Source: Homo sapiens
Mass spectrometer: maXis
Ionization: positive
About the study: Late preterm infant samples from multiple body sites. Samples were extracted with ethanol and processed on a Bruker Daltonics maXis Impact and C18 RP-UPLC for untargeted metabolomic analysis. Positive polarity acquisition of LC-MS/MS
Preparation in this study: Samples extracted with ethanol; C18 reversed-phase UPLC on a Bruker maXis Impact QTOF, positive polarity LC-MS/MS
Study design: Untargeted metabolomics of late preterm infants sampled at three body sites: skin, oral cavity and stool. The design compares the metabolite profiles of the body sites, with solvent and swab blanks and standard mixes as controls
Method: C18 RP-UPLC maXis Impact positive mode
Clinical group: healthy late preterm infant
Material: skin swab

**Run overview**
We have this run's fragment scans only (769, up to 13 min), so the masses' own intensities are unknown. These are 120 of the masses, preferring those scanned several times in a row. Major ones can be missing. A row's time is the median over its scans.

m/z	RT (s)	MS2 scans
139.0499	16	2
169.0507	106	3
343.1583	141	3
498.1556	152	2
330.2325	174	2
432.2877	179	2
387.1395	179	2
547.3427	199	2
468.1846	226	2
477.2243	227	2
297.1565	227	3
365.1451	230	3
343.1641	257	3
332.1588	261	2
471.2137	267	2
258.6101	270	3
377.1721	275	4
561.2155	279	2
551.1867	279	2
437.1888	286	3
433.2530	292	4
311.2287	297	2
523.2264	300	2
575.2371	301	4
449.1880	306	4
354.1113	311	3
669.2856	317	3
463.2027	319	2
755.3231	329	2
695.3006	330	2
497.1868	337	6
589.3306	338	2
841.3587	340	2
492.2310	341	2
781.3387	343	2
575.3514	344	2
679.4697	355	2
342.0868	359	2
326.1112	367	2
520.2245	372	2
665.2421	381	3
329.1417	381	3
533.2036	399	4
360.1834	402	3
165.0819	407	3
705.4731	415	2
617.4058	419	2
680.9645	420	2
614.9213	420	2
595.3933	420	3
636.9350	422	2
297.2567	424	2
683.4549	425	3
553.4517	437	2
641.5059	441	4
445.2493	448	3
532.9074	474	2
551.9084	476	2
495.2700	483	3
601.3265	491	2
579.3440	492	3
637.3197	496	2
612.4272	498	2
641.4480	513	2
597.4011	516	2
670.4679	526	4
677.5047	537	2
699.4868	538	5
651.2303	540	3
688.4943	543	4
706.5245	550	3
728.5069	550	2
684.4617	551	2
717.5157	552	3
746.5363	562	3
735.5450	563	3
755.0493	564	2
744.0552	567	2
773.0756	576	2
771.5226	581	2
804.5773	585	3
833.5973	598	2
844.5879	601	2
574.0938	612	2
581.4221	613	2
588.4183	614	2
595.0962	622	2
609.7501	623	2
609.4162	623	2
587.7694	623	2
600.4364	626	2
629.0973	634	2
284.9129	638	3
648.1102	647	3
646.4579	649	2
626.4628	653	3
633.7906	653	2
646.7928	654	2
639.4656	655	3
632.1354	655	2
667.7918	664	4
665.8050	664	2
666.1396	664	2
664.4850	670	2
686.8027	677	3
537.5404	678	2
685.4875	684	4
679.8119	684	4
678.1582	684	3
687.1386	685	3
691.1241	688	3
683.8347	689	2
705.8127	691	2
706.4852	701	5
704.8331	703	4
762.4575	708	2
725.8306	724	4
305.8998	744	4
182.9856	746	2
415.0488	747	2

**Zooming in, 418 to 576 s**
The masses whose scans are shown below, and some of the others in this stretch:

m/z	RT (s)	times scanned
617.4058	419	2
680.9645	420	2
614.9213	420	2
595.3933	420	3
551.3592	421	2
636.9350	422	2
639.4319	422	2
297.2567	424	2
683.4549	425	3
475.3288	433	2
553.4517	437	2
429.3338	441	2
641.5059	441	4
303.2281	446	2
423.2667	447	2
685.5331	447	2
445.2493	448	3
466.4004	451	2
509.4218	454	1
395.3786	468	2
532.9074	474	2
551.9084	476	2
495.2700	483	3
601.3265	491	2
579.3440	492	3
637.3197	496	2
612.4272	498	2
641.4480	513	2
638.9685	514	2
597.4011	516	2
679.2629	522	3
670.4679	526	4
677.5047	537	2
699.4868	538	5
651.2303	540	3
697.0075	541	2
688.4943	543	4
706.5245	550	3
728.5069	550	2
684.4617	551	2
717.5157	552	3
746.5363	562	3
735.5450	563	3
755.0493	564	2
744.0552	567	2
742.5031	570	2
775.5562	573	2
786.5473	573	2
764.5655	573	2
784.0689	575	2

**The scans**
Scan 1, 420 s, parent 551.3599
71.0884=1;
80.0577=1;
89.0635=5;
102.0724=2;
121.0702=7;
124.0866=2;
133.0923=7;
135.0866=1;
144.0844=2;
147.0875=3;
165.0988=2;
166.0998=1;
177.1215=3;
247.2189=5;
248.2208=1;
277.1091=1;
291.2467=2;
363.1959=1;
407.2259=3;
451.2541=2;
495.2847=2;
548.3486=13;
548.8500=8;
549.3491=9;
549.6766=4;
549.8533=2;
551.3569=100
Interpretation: Ion formula probably C29H52NaO8+. This ion alone may not settle the call.

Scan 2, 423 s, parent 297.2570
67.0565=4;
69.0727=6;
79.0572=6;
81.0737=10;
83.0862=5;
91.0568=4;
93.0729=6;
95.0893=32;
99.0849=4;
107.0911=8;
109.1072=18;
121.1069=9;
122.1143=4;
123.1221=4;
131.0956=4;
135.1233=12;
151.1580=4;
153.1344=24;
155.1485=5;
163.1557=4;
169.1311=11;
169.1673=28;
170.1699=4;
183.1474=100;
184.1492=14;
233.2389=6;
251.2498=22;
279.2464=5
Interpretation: Mass differences fit CH2O2 to 251.2498. By mass alone: 83.0862 C6H11+.

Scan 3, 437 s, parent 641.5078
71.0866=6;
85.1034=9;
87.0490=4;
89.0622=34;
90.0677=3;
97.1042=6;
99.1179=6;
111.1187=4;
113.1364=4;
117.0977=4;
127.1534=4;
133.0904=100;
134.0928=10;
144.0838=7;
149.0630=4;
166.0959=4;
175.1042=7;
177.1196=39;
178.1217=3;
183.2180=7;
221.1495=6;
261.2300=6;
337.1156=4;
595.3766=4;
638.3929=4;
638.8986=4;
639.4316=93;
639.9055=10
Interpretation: By mass alone: 99.1179 C7H15+, 71.0866 C5H11+.

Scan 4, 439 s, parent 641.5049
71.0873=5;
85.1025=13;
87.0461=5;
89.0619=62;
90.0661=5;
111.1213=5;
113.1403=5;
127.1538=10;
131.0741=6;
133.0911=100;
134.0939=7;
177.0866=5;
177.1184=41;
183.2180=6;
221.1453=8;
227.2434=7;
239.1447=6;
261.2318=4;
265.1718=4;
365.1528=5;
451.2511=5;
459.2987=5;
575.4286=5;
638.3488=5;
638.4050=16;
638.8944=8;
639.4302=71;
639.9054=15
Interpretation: By mass alone: 85.1025 C6H13+, 71.0873 C5H11+.

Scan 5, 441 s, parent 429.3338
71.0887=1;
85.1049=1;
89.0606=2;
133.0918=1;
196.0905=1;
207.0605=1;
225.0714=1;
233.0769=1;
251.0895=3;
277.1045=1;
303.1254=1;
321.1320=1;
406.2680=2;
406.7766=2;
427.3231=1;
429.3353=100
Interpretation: Ion formula probably C23H45N2O5+. This ion alone may not settle the call.

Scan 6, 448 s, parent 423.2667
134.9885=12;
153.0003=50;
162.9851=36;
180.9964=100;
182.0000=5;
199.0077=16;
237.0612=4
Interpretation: Ranked ion formulas (unconfirmed): C23H39N2O3S+, score 0.15.

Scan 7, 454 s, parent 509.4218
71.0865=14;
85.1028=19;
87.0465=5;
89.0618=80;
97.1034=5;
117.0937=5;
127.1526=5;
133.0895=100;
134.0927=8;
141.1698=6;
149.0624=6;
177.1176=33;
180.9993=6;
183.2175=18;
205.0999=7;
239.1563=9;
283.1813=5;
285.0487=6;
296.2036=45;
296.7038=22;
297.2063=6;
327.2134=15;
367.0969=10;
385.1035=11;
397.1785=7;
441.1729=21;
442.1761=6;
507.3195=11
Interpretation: By mass alone: 85.1028 C6H13+, 71.0865 C5H11+.

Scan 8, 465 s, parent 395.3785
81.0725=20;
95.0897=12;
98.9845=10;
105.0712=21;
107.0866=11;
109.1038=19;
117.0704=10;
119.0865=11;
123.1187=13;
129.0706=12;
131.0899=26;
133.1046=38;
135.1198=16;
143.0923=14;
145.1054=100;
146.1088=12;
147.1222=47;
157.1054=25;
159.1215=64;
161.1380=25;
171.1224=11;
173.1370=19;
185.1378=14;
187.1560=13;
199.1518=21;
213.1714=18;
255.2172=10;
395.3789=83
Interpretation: By mass alone: 123.1187 C9H15+, 107.0866 C8H11+.

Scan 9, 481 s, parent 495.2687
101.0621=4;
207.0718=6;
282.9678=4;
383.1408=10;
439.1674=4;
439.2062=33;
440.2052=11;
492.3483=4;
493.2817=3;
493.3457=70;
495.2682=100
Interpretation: Ion formula probably C30H40O4P+. This scan alone may not settle the call.

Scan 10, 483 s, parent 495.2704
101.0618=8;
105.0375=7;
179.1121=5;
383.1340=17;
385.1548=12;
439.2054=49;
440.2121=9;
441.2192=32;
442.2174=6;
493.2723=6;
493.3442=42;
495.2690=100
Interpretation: Ion formula probably C30H40O4P+. This scan alone may not settle the call. Confidence 0.82.
Assigned peaks:
385.1548: C22H26O4P+ (C8H14 lost)
439.2054: C26H32O4P+ (C4H8 lost)
441.2192: C26H34O4P+ (C4H6 lost)
495.2690: C30H40O4P+ (precursor)
Candidates for C30H39O4P [M+H]+, with the chance of each:
0.29 tris(4-tert-butylphenyl) phosphate, CC(C)(C)c1ccc(OP(=O)(Oc2ccc(C(C)(C)C)cc2)Oc2ccc(C(C)(C)C)cc2)cc1
0.09 tris[4-(2-methylpropyl)phenyl] phosphate, CC(C)Cc1ccc(OP(=O)(Oc2ccc(CC(C)C)cc2)Oc2ccc(CC(C)C)cc2)cc1
0.62 something else

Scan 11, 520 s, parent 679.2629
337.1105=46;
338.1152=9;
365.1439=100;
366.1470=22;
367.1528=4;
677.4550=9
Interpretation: Ranked ion formulas (unconfirmed): C33H43O15+, score 0.23.

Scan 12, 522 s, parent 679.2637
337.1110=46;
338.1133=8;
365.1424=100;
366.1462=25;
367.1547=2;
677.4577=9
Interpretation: Ranked ion formulas (unconfirmed): C33H43O15+, score 0.19.

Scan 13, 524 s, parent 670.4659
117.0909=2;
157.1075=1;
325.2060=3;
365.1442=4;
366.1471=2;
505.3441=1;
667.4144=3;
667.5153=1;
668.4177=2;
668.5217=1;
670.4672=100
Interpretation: Ion formula probably C38H65NNaO7+. This ion alone may not settle the call. Confidence 0.59.
Assigned peaks:
117.0909: C6H13O2+
670.4672: C38H65NNaO7+ (precursor)

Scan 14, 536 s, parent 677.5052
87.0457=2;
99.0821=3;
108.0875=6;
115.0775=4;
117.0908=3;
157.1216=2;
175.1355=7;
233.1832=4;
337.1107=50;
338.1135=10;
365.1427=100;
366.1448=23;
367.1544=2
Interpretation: Ion formula probably C37H70N2NaO7+. This scan alone may not settle the call.

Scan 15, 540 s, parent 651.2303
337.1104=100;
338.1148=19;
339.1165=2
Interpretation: Ranked ion formulas (unconfirmed): C31H39O15+, score 0.23.

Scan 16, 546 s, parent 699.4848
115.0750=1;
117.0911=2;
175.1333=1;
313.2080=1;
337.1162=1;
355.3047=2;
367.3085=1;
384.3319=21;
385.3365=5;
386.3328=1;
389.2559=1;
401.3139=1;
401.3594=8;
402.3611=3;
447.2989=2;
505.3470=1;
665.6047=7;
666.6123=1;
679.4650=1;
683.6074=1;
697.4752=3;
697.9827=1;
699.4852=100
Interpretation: Ion formula probably C38H69NO8P+. What was isolated is the M+1 isotope of that ion.

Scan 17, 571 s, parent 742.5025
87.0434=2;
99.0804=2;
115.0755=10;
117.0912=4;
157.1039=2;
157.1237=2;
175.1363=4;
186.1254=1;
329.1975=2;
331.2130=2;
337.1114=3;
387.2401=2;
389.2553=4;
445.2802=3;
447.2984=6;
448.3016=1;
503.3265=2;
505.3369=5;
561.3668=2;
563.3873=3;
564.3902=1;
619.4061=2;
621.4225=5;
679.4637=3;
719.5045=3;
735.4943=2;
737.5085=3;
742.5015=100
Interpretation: By mass alone: 87.0434 C4H7O2+. Ranked ion formulas (unconfirmed): C40H73NO9P+, score 0.24.

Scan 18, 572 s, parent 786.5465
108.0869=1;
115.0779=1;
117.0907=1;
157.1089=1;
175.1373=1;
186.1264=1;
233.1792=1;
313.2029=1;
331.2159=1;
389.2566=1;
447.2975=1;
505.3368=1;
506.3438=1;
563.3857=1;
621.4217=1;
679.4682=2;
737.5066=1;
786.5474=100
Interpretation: Tentatively the lipid PC O-36:6 (C44H78NO7P, [M+Na]+). This ion alone may not settle the call. Confidence 0.64.
Assigned peaks:
117.0907: C6H13O2+
447.2975: C25H45NaO3P+
786.5474: C44H78NNaO7P+ (precursor)

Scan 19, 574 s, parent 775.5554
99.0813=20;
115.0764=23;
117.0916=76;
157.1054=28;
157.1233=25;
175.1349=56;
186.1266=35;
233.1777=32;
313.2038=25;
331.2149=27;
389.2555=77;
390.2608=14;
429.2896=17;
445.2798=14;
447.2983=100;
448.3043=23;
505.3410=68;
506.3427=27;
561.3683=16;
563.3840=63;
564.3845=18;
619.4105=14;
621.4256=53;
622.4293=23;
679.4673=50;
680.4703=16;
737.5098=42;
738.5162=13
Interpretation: Unknown.

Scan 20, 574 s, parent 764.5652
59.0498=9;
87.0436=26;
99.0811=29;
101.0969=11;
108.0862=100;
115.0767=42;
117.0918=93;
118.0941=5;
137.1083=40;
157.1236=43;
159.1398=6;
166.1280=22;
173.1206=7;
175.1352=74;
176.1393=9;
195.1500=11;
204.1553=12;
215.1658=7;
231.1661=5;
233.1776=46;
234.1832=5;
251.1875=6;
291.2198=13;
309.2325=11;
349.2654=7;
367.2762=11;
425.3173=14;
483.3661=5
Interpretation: Appears at about the same time as scan 18, and together they fit one molecule, C44H78NO7P, as [M+Na]+ there and [M+H]+ here. That would make the ion C44H79NO7P+.
Assigned peaks:
59.0498: C3H7O+
87.0436: C4H7O2+
99.0811: C6H11O+
101.0969: C6H13O+
115.0767: C6H11O2+
117.0918: C6H13O2+
157.1236: C9H17O2+
159.1398: C9H19O2+
215.1658: C12H23O3+
425.3173: C25H46O3P+

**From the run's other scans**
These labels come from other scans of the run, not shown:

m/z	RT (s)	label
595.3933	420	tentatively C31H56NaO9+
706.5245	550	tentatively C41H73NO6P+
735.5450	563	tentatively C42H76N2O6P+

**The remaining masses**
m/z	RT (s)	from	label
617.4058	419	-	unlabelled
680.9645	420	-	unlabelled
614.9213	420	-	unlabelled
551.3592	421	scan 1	tentatively C29H52NaO8+
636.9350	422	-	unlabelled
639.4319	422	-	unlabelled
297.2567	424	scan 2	unlabelled
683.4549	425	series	likely a PEG-type polymer or detergent, one of a series 44.026 Da apart in neutral mass
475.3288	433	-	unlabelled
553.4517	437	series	likely a PEG-type polymer or detergent, one of a series 44.026 Da apart in neutral mass
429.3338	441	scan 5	tentatively C23H45N2O5+
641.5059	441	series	likely a PEG-type polymer or detergent, one of a series 44.026 Da apart in neutral mass
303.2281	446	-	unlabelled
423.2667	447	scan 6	unlabelled
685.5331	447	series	likely a PEG-type polymer or detergent, one of a series 44.026 Da apart in neutral mass
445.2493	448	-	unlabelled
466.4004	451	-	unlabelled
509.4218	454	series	likely a PEG-type polymer or detergent, one of a series 44.026 Da apart in neutral mass
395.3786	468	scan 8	unlabelled
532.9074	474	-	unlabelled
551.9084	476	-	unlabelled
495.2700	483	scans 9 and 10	tentatively C30H40O4P+
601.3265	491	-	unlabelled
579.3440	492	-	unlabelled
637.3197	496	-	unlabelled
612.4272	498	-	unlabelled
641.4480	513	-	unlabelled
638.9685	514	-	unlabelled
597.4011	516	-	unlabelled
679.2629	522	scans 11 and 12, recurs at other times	unlabelled (perhaps background, or a peak's tail)
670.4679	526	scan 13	tentatively C38H65NNaO7+
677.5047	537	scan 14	tentatively C37H70N2NaO7+
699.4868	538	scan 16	perhaps an isotope peak of C38H69NO8P+
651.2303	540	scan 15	unlabelled
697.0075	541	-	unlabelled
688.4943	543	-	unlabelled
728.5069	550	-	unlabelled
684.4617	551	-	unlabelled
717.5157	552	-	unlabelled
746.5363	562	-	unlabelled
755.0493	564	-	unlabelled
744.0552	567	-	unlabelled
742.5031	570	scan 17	unlabelled
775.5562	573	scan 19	unlabelled
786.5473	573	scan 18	tentatively PC O-36:6, C44H78NO7P [M+Na]+
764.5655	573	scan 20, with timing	probably [M+H]+ of the molecule that gives 786.5473 (tentatively PC O-36:6)
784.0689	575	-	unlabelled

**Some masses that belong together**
- At 573 s, 2 masses probably come from one molecule, tentatively PC O-36:6 (C44H78NO7P): 786.5473 [M+Na]+ and 764.5655 [M+H]+.